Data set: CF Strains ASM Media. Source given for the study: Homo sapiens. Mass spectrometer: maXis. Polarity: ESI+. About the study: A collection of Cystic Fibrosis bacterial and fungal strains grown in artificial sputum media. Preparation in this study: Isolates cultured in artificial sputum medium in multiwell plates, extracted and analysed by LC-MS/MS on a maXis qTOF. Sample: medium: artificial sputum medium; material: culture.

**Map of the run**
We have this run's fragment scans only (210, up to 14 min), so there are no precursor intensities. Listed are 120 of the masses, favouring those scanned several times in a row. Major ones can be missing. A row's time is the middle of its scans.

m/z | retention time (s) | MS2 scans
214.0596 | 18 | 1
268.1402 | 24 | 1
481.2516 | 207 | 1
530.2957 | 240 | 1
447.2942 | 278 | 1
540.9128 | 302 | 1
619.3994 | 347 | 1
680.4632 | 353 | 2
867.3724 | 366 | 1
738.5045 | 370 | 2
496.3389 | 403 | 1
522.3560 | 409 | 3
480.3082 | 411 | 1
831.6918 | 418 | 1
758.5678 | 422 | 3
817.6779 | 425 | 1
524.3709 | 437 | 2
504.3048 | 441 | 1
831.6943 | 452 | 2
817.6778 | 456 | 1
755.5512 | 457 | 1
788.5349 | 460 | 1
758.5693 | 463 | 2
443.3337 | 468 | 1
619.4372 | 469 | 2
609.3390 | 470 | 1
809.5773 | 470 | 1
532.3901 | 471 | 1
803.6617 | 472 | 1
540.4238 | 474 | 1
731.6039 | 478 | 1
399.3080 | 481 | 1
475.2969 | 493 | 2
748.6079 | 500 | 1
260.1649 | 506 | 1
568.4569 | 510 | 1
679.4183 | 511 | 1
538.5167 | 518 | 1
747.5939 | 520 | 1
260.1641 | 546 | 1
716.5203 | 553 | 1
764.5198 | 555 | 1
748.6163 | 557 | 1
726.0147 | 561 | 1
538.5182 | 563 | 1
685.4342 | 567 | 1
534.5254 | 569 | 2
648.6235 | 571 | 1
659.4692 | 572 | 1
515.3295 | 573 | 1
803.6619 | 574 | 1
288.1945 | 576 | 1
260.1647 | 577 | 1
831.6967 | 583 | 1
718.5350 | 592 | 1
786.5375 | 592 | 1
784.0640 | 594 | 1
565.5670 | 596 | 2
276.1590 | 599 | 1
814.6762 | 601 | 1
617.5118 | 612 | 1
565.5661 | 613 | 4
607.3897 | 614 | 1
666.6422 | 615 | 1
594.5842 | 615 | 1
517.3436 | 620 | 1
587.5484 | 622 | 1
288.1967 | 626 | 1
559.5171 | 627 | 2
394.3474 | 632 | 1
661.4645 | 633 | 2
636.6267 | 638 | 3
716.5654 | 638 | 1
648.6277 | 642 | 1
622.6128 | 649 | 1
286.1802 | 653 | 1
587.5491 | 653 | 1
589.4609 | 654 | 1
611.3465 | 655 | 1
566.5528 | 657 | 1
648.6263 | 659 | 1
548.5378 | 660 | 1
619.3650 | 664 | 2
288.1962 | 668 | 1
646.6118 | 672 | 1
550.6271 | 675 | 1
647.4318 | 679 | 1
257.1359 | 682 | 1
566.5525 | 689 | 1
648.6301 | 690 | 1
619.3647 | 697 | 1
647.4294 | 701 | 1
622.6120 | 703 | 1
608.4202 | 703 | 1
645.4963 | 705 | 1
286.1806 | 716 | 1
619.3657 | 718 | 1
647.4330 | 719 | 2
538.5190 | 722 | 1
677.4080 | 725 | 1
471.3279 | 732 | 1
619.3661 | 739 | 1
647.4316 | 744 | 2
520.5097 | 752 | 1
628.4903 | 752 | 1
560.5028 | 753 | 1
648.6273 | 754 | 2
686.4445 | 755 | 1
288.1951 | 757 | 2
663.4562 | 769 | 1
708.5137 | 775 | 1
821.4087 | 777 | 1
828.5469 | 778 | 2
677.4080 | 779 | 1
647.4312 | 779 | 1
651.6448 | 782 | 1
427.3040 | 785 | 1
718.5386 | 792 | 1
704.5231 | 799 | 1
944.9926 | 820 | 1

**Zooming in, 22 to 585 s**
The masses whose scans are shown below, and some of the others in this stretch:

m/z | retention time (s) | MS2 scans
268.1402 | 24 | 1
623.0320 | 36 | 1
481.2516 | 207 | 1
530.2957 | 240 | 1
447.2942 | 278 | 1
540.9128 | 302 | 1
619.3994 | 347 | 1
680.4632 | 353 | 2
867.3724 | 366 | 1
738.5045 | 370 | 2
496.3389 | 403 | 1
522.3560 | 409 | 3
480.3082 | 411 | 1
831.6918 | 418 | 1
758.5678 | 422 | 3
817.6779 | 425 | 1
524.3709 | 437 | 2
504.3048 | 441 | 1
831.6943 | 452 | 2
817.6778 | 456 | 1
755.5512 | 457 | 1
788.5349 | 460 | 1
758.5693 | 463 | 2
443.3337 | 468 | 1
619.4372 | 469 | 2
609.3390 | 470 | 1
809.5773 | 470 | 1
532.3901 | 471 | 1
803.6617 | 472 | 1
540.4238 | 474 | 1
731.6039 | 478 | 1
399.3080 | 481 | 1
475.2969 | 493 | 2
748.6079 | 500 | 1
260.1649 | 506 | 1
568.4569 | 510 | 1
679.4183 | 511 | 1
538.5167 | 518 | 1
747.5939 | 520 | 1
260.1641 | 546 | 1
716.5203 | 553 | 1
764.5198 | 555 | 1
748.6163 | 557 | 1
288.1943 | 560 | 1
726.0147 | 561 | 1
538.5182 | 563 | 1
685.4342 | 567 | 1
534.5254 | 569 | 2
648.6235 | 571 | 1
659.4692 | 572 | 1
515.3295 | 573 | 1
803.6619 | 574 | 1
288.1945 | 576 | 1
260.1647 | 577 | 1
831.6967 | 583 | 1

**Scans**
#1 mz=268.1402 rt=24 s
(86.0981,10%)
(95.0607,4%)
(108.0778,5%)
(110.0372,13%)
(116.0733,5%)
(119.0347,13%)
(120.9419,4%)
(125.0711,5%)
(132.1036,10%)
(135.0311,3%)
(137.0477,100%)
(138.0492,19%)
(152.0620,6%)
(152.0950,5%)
Ion C11H18N5O3+, likely [M+H]+ of C11H17N5O3; structure open. Likely class: Carboxylic acids and derivatives. A better scan would help confirm this.
Peak assignments:
m/z 125.0711 C6H9N2O+
m/z 119.0347 C5H3N4+
m/z 95.0607 C5H7N2+

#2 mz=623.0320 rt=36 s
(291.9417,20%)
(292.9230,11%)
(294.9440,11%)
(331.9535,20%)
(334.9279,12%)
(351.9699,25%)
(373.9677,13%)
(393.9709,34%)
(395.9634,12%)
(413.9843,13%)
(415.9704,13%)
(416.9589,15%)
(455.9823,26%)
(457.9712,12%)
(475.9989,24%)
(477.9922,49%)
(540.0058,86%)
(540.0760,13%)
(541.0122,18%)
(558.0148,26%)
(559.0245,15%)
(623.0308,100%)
No formula scored well. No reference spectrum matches.

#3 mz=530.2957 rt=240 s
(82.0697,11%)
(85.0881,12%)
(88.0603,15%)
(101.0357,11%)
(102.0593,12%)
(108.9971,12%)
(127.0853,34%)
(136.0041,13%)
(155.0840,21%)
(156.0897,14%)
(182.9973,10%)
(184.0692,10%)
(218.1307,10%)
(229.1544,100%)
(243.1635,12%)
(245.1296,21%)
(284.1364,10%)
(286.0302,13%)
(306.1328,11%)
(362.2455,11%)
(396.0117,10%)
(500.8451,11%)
Tentative composition C27H40N5O6+. A better scan would help confirm this.
Peak assignments:
m/z 306.1328 C16H20NO5+
m/z 284.1364 C11H18N5O4+
m/z 245.1296 C14H17N2O2+
m/z 229.1544 C11H21N2O3+
m/z 101.0357 C3H5N2O2+
Possible structures for C27H39N5O6 [M+H]+ (probability):
CCC(C)C(NC(=O)C1CCCN1C(=O)C(Cc1ccccc1)NC(=O)C1CCCN1C(=O)CN)C(=O)O, p=13%
CC(C)CC(NC(=O)C1CCCN1C(=O)C(Cc1ccccc1)NC(=O)C1CCCN1C(=O)CN)C(=O)O, p=8%
CC=C(NC(=O)C(C)N)C(=O)NC(Cc1ccccc1)C(=O)N1CCCC1C(=O)NC(CC(C)C)C(=O)O (in silico), p=3%
none of these, p=76%

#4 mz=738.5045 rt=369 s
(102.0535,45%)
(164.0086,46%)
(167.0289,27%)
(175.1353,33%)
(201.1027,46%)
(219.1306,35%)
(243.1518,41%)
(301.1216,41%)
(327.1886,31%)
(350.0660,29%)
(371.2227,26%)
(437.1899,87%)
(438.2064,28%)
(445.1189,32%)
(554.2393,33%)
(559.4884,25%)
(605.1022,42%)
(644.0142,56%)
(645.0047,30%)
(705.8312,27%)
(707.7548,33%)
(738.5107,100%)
Tentative composition C41H73NO8P+. A better scan would help confirm this.

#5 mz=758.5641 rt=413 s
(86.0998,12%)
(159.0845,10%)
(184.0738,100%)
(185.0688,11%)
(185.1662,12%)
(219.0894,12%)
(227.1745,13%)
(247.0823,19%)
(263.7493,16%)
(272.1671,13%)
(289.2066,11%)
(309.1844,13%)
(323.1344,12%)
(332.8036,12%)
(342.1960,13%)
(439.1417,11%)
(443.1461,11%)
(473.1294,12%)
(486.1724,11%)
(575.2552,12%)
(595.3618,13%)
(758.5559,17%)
The ion is C42H81NO8P+. A better scan would help confirm this.

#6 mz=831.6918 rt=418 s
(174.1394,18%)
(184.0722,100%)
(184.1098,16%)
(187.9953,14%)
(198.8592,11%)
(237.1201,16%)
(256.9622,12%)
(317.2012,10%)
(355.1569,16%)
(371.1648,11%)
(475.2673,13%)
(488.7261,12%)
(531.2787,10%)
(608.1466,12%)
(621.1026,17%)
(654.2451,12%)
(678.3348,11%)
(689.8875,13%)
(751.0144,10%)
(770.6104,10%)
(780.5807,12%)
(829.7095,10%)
Tentative composition C47H96N2O7P+. A better scan would help confirm this.

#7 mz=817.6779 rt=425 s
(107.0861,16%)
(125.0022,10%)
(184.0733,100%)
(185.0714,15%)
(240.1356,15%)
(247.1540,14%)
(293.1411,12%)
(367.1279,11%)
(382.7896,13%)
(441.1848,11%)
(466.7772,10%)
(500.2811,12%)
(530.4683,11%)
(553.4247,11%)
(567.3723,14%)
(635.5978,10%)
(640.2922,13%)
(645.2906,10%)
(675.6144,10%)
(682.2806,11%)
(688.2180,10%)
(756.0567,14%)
Probably PC O-38:2, C46H90NO7P, as [M+NH4]+.
Peak assignments:
m/z 553.4247 C29H62O7P+
m/z 530.4683 C31H65NO3P+
m/z 240.1356 C9H23NO4P+
m/z 184.0733 C5H15NO4P+
m/z 107.0861 C8H11+

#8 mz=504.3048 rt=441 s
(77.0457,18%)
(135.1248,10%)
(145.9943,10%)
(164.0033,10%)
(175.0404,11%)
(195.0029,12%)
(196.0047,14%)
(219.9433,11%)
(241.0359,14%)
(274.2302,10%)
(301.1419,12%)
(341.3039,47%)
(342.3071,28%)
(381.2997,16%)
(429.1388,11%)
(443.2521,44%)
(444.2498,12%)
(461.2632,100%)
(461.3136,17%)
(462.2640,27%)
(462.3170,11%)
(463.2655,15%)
Probably LPE 18:0, C23H48NO7P, as [M+Na]+.
Peak assignments:
m/z 461.2632 C21H43NaO7P+
m/z 444.2498 C20H40NNaO6P+
m/z 443.2521 C21H41NaO6P+
m/z 381.2997 C21H42NaO4+
m/z 341.3039 C21H41O3+
m/z 301.1419 C11H26O7P+
m/z 195.0029 C3H9NaO6P+
m/z 175.0404 C10H7O3+

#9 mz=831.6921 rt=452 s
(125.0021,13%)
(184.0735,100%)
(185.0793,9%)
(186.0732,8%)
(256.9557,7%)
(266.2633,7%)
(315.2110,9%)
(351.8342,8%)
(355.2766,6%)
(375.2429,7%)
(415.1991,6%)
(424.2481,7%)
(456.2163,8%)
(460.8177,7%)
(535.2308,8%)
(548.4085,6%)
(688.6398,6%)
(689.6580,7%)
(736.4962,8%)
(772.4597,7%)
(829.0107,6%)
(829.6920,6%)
Tentative composition C47H96N2O7P+.
Peak assignments:
m/z 548.4085 C29H59NO6P+
m/z 184.0735 C5H15NO4P+

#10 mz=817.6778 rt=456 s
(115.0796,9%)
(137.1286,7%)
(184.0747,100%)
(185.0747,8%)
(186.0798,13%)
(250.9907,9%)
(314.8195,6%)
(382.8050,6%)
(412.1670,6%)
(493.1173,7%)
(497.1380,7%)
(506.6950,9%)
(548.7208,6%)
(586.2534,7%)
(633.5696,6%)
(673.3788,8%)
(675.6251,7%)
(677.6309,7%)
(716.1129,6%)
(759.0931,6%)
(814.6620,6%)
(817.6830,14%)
Tentative composition C46H94N2O7P+.

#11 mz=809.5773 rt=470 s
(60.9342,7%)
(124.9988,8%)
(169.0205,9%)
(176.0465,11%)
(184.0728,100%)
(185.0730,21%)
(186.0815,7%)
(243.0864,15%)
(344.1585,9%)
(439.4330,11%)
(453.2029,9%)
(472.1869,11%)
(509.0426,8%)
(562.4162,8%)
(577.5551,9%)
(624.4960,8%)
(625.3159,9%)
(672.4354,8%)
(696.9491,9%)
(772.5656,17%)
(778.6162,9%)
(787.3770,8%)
Tentative composition C45H82N2O8P+.
Peak assignments:
m/z 453.2029 C23H34O7P+
m/z 439.4330 C32H55+
m/z 184.0728 C5H15NO4P+
m/z 176.0465 C6H11NO3P+

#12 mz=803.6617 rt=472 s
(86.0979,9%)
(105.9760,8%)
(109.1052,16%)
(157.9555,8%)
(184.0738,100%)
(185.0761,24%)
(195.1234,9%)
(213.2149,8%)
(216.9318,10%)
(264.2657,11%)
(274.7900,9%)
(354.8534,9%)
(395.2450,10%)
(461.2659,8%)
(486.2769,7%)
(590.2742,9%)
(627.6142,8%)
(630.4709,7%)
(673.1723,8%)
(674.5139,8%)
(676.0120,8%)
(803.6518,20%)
Tentative composition C45H92N2O7P+.
Peak assignments:
m/z 674.5139 C37H73NO7P+
m/z 627.6142 C42H79N2O+
m/z 184.0738 C5H15NO4P+

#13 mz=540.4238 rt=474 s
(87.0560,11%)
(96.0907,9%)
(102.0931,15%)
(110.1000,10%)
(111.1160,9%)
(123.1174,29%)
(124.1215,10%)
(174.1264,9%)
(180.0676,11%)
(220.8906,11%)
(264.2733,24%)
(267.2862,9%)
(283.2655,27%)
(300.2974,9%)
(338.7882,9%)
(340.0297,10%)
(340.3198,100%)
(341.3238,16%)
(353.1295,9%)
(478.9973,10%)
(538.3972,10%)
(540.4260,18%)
Tentative composition C31H58NO6+.
Peak assignments:
m/z 540.4260 precursor
m/z 340.3198 C21H42NO2+
m/z 283.2655 C18H35O2+
m/z 174.1264 C12H16N+
m/z 123.1174 C9H15+
m/z 111.1160 C8H15+

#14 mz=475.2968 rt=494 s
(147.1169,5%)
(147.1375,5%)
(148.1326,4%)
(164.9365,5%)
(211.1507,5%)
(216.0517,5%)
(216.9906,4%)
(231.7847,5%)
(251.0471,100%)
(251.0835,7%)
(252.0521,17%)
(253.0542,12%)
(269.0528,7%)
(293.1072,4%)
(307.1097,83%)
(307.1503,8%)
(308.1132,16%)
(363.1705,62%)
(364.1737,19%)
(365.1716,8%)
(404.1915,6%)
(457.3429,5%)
Ion C28H44O4P+, likely [M+H]+ of C28H43O4P; structure open. Likely class: Organic phosphoric acids and derivatives.
Peak assignments:
m/z 363.1705 C20H28O4P+
m/z 307.1097 C16H20O4P+
m/z 147.1169 C11H15+

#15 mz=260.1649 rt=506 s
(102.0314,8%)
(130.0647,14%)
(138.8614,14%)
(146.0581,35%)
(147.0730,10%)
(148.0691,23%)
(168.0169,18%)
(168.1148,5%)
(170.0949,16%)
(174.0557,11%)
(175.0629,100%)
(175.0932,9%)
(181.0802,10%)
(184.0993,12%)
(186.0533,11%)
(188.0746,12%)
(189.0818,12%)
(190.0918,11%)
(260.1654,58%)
[M+H]+ of C16H21NO2; best candidate, uncertain: 2-heptyl-3-hydroxy-4(1H)-Quinolone, CCCCCCCc1nc2ccccc2c(O)c1O.

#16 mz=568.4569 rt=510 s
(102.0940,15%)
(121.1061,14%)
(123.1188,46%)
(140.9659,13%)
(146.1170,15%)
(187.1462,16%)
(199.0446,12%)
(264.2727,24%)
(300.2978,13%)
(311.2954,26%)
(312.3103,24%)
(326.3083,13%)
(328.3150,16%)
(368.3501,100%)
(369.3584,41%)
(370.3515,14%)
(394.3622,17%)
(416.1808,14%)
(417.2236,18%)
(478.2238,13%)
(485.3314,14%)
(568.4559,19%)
Tentative composition C33H62NO6+.

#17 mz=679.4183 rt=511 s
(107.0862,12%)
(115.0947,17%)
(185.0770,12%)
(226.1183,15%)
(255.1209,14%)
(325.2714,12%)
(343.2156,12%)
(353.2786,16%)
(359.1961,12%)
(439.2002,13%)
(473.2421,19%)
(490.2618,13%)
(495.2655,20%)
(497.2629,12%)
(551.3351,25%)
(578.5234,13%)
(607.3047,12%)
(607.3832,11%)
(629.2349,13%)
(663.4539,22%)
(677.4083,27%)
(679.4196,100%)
Tentative composition C39H60NaO8+. This ion alone may not settle the call.

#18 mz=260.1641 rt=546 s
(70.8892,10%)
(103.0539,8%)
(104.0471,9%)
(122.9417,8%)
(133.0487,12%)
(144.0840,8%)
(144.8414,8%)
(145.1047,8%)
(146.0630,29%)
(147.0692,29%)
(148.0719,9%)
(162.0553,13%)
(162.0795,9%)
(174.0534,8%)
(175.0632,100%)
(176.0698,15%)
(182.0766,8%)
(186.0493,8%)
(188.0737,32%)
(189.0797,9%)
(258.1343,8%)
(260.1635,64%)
[M+H]+ of C16H21NO2; probably 2-heptyl-3-hydroxy-4(1H)-Quinolone, CCCCCCCc1nc2ccccc2c(O)c1O or a near isomer. Likely class: Quinolines and derivatives.
Peak assignments:
m/z 260.1635 precursor
m/z 176.0698 C10H10NO2+
m/z 162.0553 C9H8NO2+
m/z 103.0539 C8H7+
Possible structures for C16H21NO2 [M+H]+ (probability):
2-heptyl-3-hydroxy-4(1H)-Quinolone, CCCCCCCc1nc2ccccc2c(O)c1O, p=43%
none of these, p=57%

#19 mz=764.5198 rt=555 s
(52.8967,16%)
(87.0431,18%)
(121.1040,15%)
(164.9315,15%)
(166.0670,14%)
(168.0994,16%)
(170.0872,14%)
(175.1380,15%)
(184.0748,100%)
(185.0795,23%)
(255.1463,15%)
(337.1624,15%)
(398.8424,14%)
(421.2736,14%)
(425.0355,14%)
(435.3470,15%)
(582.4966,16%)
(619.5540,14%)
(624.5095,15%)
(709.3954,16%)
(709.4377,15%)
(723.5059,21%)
Tentative composition C43H75NO8P+.

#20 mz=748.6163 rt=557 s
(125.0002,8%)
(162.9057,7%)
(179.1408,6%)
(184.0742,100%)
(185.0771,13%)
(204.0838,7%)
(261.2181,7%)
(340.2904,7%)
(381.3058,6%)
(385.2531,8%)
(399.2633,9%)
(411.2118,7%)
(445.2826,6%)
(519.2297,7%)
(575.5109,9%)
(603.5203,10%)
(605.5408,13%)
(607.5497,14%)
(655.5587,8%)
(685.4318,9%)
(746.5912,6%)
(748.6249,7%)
Tentatively the lipid PC O-34:0 (C42H86NO7P, [M+H]+). A better scan would help confirm this.
Peak assignments:
m/z 748.6249 precursor
m/z 399.2633 C22H40O4P+
m/z 125.0002 C2H6O4P+

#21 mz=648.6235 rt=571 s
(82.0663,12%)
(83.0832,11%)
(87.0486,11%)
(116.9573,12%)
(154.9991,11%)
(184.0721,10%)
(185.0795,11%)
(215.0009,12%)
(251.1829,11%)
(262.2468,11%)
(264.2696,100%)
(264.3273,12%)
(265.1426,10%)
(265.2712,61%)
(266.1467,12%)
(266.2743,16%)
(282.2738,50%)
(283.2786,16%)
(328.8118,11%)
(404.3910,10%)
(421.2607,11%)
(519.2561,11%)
The ion is C42H82NO3+. A better scan would help confirm this. Much of the strong signal is not assigned to this ion.

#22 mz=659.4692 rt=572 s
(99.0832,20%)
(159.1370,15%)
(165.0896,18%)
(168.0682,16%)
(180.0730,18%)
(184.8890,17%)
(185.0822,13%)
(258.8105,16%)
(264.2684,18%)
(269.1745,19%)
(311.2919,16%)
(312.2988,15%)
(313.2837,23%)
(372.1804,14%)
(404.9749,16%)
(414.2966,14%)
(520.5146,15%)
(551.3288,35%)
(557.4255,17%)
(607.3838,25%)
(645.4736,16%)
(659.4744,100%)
Tentative composition C34H68NaO10+. This ion alone may not settle the call. Much of the strong signal is not assigned to this ion.

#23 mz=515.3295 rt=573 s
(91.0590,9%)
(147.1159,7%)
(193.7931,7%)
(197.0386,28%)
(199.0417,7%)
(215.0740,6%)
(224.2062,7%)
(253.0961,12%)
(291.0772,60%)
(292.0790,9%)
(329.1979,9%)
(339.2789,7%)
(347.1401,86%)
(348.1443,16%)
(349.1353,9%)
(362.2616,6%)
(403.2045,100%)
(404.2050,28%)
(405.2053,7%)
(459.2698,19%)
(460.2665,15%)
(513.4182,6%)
Ion C31H48O4P+, likely [M+H]+ of C31H47O4P; structure open.
Peak assignments:
m/z 459.2698 C27H40O4P+
m/z 403.2045 C23H32O4P+
m/z 347.1401 C19H24O4P+
m/z 291.0772 C15H16O4P+
m/z 147.1159 C11H15+
Possible structures for C31H47O4P [M+H]+ (probability):
CC(=O)CP(=O)(Oc1ccc(C(C)(C)C)cc1C(C)(C)C)Oc1ccc(C(C)(C)C)cc1C(C)(C)C (in silico), p=6%
CC(C)(C)c1cc2c(c(C(C)(C)C)c1)OP(=O)(O)Oc1c(cc(C(C)(C)C)cc1C(C)(C)C)CCC2, p=6%
none of these, p=88%

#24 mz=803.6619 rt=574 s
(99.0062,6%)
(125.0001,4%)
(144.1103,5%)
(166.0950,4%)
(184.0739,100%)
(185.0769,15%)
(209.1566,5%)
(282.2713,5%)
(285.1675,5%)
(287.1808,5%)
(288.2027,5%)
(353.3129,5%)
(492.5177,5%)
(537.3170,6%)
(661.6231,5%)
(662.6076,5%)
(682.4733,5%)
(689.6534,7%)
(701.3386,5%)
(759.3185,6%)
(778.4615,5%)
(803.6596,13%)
Tentatively the lipid SM 40:1;O3 (C45H91N2O7P, [M+H]+).
Peak assignments:
m/z 803.6596 precursor
m/z 662.6076 C42H80NO4+
m/z 492.5177 C33H66NO+
m/z 287.1808 C22H23+
m/z 184.0739 C5H15NO4P+
m/z 125.0001 C2H6O4P+

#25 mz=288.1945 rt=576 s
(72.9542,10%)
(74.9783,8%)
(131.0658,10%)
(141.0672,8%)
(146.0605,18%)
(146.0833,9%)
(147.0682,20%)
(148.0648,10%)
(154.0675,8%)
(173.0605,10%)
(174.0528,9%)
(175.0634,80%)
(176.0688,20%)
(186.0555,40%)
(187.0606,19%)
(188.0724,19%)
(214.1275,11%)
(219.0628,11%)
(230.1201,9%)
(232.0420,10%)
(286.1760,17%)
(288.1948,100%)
Tentative composition C18H26NO2+.

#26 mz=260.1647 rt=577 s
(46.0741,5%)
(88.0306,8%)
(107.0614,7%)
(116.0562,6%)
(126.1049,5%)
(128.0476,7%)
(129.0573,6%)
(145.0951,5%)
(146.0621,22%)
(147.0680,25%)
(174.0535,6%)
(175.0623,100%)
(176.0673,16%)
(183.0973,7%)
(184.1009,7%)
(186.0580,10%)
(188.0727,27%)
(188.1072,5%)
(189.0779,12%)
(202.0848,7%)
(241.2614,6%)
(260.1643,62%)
Tentatively 2-heptyl-3-hydroxy-4(1H)-Quinolone, CCCCCCCc1nc2ccccc2c(O)c1O or a related isomer (C16H21NO2, [M+H]+). A better scan would help confirm this.
Peak assignments:
m/z 260.1643 precursor
m/z 202.0848 C12H12NO2+
m/z 188.1072 C12H14NO+
m/z 174.0535 C10H8NO2+
Possible structures for C16H21NO2 [M+H]+ (probability):
2-heptyl-3-hydroxy-4(1H)-Quinolone, CCCCCCCc1nc2ccccc2c(O)c1O, p=39%
none of these, p=61%

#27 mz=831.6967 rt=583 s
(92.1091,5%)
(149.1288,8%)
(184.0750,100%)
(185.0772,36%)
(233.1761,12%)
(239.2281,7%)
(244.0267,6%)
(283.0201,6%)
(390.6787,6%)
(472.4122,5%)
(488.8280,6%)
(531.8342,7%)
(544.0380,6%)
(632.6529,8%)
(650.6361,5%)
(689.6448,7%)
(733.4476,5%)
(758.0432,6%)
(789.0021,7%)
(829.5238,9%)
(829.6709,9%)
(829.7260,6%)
Tentative composition C47H96N2O7P+.
Peak assignments:
m/z 149.1288 C6H17N2O2+

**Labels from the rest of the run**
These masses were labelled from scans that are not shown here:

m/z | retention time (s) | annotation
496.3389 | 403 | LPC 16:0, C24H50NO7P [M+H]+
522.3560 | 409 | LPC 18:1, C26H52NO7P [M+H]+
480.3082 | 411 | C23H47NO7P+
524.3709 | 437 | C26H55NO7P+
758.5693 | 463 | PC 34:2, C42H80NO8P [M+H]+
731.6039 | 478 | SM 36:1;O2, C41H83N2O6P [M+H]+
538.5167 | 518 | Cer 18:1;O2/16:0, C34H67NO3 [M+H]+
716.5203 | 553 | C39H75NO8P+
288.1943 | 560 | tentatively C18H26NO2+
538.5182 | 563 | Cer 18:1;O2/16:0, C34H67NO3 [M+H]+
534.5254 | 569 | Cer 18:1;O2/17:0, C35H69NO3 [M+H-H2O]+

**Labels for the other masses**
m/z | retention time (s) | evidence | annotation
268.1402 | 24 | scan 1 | probably C11H17N5O3 [M+H]+
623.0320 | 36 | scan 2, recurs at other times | unlabelled (perhaps background, or a peak's tail)
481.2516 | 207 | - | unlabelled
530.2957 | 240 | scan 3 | tentatively C27H40N5O6+
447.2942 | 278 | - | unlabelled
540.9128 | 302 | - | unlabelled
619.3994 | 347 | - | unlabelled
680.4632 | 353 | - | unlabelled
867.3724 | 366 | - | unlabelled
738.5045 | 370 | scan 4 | tentatively C41H73NO8P+
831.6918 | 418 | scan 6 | tentatively C47H96N2O7P+
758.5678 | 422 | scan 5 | probably C42H81NO8P+
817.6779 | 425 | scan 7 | likely PC O-38:2, C46H90NO7P [M+NH4]+
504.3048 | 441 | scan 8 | likely LPE 18:0, C23H48NO7P [M+Na]+
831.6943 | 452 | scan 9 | tentatively C47H96N2O7P+
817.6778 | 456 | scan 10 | tentatively C46H94N2O7P+
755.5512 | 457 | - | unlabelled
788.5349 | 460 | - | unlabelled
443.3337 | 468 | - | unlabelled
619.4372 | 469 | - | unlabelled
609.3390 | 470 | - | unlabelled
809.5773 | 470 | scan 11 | tentatively C45H82N2O8P+
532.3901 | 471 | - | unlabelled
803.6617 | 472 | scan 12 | tentatively C45H92N2O7P+
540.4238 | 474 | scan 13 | tentatively C31H58NO6+
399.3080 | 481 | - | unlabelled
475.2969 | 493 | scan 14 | probably C28H43O4P [M+H]+
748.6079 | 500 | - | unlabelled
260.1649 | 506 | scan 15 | tentatively 2-heptyl-3-hydroxy-4(1H)-Quinolone, C16H21NO2 [M+H]+
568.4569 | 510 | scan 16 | tentatively C33H62NO6+
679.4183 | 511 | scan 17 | tentatively C39H60NaO8+
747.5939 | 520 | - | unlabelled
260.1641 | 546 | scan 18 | likely 2-heptyl-3-hydroxy-4(1H)-Quinolone or an isomer, C16H21NO2 [M+H]+
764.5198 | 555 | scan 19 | tentatively C43H75NO8P+
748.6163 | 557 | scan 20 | tentatively PC O-34:0, C42H86NO7P [M+H]+
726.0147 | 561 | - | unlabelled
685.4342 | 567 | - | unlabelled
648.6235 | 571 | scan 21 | probably C42H82NO3+ (the spectrum may be mixed)
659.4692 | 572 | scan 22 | tentatively C34H68NaO10+ (the spectrum may be mixed)
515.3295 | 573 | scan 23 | probably C31H47O4P [M+H]+
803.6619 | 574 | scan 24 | tentatively SM 40:1;O3, C45H91N2O7P [M+H]+
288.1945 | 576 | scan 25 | tentatively C18H26NO2+
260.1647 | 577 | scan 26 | tentatively 2-heptyl-3-hydroxy-4(1H)-Quinolone or an isomer, C16H21NO2 [M+H]+
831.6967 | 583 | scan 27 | tentatively C47H96N2O7P+